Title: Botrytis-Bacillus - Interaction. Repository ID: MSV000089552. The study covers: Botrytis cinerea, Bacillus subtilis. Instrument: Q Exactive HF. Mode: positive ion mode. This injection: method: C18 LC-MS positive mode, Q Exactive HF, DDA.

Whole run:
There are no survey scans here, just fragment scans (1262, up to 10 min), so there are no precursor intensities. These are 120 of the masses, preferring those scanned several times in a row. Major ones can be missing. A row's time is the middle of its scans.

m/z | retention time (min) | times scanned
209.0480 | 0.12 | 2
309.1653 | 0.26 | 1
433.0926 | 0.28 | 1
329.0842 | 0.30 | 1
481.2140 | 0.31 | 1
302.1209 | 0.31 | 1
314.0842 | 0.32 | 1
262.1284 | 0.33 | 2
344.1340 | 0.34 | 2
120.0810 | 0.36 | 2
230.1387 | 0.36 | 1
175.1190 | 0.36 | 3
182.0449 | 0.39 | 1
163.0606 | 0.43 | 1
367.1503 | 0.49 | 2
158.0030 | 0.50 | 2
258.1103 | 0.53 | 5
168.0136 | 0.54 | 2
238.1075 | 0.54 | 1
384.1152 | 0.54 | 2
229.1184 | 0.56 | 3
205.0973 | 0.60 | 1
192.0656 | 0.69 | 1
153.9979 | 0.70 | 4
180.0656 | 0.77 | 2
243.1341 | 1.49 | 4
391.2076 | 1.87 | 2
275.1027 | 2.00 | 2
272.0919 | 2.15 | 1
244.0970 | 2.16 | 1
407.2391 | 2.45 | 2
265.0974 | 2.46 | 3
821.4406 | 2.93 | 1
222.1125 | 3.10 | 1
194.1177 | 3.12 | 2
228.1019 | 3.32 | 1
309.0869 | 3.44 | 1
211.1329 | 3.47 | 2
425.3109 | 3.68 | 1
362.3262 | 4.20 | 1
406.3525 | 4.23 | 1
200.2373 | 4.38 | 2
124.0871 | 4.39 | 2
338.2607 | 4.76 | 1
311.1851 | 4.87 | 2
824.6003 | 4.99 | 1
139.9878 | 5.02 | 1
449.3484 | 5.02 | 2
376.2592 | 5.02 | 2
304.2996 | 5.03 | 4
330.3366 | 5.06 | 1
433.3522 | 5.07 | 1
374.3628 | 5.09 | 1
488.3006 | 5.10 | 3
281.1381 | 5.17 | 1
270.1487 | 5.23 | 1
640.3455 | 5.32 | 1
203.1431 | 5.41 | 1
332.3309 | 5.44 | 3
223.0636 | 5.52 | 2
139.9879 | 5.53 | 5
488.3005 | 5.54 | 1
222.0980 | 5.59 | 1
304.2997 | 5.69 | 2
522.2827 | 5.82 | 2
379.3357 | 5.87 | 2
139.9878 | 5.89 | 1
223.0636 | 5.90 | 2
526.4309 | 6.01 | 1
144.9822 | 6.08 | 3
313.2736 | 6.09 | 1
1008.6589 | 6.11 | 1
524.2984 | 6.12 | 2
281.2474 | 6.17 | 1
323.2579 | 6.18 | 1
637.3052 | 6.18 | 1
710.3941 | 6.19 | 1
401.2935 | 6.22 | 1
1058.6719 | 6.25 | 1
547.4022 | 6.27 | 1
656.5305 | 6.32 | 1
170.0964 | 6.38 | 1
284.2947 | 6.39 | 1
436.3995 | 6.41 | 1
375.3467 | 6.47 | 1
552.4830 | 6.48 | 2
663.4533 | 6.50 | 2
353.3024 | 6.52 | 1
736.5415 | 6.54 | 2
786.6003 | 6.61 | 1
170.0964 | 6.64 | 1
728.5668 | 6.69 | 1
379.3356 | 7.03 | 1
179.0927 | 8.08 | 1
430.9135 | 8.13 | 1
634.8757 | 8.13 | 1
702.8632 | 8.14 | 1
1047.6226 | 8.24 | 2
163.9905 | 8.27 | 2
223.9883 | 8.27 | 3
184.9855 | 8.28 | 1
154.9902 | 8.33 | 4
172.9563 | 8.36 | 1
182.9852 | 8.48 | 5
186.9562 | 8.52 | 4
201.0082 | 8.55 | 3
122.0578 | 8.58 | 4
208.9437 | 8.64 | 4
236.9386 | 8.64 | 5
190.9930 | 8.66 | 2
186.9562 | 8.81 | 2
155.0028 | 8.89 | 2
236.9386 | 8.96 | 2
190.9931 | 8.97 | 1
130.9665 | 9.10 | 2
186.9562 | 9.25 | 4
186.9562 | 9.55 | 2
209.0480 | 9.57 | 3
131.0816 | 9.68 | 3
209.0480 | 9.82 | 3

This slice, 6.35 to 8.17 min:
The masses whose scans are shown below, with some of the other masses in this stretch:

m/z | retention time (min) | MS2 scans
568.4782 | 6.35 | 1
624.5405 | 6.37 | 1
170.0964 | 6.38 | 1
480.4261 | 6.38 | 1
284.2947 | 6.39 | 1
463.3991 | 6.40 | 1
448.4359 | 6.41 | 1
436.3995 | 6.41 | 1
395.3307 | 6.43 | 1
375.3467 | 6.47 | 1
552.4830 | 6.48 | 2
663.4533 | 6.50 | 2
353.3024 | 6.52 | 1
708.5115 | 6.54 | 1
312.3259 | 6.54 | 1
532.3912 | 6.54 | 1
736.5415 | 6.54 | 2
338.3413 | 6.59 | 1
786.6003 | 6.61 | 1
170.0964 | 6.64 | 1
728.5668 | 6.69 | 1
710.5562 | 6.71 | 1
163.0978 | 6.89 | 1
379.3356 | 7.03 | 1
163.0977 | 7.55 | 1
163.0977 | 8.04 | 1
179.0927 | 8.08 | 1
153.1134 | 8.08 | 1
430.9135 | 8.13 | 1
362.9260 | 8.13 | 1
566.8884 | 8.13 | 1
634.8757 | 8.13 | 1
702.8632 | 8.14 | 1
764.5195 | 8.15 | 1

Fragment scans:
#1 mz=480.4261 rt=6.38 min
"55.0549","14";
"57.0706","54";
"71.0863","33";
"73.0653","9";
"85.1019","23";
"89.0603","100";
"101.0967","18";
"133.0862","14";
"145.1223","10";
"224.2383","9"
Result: [M+NH4]+ of C26H54O6; a weak lead is CCCCCCCCCCCCOCCOCCOCCOCCOCCOCCCC or something close to it. Estimated probability 0.68.
Fragment ions:
- 55.0549: C4H7+
- 57.0706: C4H9+
- 71.0863: C5H11+
- 73.0653: C4H9O+
- 85.1019: C6H13+
- 101.0967: C6H13O+
- 145.1223: C8H17O2+
- 224.2383: C15H30N+

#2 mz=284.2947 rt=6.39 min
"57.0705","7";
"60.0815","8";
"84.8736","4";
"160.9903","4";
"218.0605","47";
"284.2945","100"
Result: Likely formula C18H37NO ([M+H]+, ion C18H38NO+).

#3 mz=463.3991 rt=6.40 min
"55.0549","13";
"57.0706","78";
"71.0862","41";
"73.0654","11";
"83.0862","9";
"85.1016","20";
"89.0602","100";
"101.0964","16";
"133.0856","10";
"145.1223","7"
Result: Appears at about the same time as scan 1, and the two masses fit one molecule, C26H54O6, as [M+NH4]+ there and [M+H]+ here. [M+H]+ of C26H54O6; a weak lead is CCCCCCCCCCCCOCCOCCOCCOCCOCCOCCCC or something close to it. Estimated probability 0.56. Likely class: Organooxygen compounds.
Fragment ions:
- 55.0549: C4H7+
- 57.0706: C4H9+
- 71.0862: C5H11+
- 73.0654: C4H9O+
- 83.0862: C6H11+
- 85.1016: C6H13+
- 101.0964: C6H13O+
- 145.1223: C8H17O2+

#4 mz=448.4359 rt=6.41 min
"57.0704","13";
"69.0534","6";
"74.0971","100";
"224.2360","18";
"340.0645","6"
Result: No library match. No confident formula. Fragments with one fitting formula: 74.0971 C4H12N+, 57.0704 C4H9+.

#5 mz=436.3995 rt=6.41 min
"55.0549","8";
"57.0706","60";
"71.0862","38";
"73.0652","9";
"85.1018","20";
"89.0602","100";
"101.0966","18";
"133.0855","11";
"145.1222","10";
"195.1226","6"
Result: [M+NH4]+ of C24H50O5; a weak lead is 1-[2-[2-[2-(2-butoxyethoxy)ethoxy]ethoxy]ethoxy]dodecane, CCCCCCCCCCCCOCCOCCOCCOCCOCCCC or something close to it. Estimated probability 0.65. Likely class: Organooxygen compounds.
Fragment ions:
- 55.0549: C4H7+
- 57.0706: C4H9+
- 71.0862: C5H11+
- 73.0652: C4H9O+
- 85.1018: C6H13+
- 101.0966: C6H13O+
- 145.1222: C8H17O2+
- 195.1226: C8H19O5+

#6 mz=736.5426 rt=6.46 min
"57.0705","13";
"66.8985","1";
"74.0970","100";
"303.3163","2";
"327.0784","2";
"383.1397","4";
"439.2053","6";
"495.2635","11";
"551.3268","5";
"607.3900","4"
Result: Ion formula probably C51H71NNaO+. This scan alone may not settle the call. Estimated probability 0.86.
Fragment ions:
- 57.0705: C4H9+
- 74.0970: C4H12N+
- 439.2053: C31H28NaO+

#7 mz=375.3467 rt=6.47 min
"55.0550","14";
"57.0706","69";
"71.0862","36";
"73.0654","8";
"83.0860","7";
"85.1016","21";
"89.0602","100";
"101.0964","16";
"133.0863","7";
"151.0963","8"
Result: [M+H]+ of C22H46O4; a weak lead is 1-[2-[2-(2-butoxyethoxy)ethoxy]ethoxy]dodecane, CCCCCCCCCCCCOCCOCCOCCOCCCC or something close to it. Estimated probability 0.63. Likely class: Organooxygen compounds.
Fragment ions:
- 55.0550: C4H7+
- 57.0706: C4H9+
- 71.0862: C5H11+
- 73.0654: C4H9O+
- 83.0860: C6H11+
- 85.1016: C6H13+
- 101.0964: C6H13O+
- 151.0963: C6H15O4+

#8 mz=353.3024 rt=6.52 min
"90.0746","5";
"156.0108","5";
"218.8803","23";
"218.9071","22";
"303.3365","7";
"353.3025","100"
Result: The ion is C20H42NaO3+. This ion alone may not settle the call.

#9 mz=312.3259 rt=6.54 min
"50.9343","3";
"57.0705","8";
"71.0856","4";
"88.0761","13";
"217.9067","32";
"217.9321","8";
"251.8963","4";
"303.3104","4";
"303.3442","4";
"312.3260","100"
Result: Ion formula probably C20H42NO+.

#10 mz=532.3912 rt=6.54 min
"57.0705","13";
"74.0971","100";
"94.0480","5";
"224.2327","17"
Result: The ion is C32H55NO3P+. Estimated probability 0.90. Likely class: Benzene and substituted derivatives. This scan alone may not settle the call.
Fragment ions:
- 57.0705: C4H9+

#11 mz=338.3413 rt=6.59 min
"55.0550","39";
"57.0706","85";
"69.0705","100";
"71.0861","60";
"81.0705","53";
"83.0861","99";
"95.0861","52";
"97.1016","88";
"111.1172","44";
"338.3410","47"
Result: Likely formula C22H43NO ([M+H]+, ion C22H44NO+). Estimated probability 0.93. Likely class: Fatty Acyls.
Fragment ions:
- 55.0550: C4H7+
- 57.0706: C4H9+
- 69.0705: C5H9+
- 71.0861: C5H11+
- 81.0705: C6H9+
- 83.0861: C6H11+
- 95.0861: C7H11+
- 97.1016: C7H13+
- 111.1172: C8H15+
- 338.3410: C22H44NO+ (precursor)

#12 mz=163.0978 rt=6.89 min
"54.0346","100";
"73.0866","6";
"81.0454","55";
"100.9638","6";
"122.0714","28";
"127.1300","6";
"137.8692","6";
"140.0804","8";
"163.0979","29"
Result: Likely formula C8H10N4 ([M+H]+, ion C8H11N4+). Estimated probability 0.87.
Fragment ions:
- 54.0346: C3H4N+
- 81.0454: C4H5N2+
- 122.0714: C6H8N3+
- 163.0979: C8H11N4+ (precursor)

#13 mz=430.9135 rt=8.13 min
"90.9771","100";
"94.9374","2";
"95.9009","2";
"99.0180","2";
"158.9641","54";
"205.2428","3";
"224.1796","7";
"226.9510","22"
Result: Reads as salt cluster ion. Estimated probability 0.84.

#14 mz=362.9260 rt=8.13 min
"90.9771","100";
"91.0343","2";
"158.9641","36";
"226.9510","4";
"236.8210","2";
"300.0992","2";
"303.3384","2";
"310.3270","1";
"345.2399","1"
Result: Reads as salt cluster ion. Estimated probability 0.94.

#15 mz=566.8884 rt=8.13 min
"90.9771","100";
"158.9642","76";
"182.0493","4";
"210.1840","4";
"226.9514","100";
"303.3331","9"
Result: Reads as salt cluster ion. Estimated probability 0.80.

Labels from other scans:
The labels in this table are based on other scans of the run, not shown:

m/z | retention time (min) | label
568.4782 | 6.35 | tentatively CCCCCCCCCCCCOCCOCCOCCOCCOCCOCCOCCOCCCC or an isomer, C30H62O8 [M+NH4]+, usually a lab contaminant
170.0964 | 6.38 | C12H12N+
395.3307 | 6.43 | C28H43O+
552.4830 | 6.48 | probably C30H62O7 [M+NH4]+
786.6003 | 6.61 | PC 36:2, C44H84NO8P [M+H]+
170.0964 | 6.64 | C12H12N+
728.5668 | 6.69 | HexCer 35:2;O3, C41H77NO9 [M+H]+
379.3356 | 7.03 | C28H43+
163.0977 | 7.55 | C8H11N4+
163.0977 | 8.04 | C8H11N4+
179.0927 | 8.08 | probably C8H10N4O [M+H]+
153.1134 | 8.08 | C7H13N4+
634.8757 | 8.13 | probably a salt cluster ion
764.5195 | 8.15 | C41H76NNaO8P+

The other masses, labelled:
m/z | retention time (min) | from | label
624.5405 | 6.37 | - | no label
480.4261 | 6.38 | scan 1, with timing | probably [M+NH4]+ of the molecule that gives 463.3991 (tentatively CCCCCCCCCCCCOCCOCCOCCOCCOCCOCCCC or an isomer), usually a lab contaminant
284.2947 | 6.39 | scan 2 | probably C18H37NO [M+H]+
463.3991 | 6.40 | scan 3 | tentatively CCCCCCCCCCCCOCCOCCOCCOCCOCCOCCCC or an isomer, C26H54O6 [M+H]+, usually a lab contaminant
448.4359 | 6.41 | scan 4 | no label
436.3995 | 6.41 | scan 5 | tentatively 1-[2-[2-[2-(2-butoxyethoxy)ethoxy]ethoxy]ethoxy]dodecane or an isomer, C24H50O5 [M+NH4]+, usually a lab contaminant
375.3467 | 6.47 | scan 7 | tentatively 1-[2-[2-(2-butoxyethoxy)ethoxy]ethoxy]dodecane or an isomer, C22H46O4 [M+H]+, usually a lab contaminant
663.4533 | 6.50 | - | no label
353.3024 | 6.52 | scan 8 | probably C20H42NaO3+
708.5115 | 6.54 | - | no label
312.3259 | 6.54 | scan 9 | tentatively C20H42NO+
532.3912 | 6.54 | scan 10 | probably C32H55NO3P+
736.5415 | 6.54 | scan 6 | tentatively C51H71NNaO+
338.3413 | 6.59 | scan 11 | probably C22H43NO [M+H]+
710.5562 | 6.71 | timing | probably [M+H-H2O]+ of the molecule that gives 728.5668 (HexCer 35:2;O3)
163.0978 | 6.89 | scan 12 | probably C8H10N4 [M+H]+
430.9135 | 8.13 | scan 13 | probably a salt cluster ion
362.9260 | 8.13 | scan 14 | probably a salt cluster ion
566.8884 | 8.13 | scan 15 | probably a salt cluster ion
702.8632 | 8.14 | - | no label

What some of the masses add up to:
- At 6.40 min, 2 masses probably come from one molecule, tentatively CCCCCCCCCCCCOCCOCCOCCOCCOCCOCCCC or an isomer (C26H54O6), usually a lab contaminant: 463.3991 [M+H]+ and 480.4261 [M+NH4]+.
- At 6.69 min, 2 masses probably come from one molecule, HexCer 35:2;O3 (C41H77NO9): 728.5668 [M+H]+ and 710.5562 [M+H-H2O]+.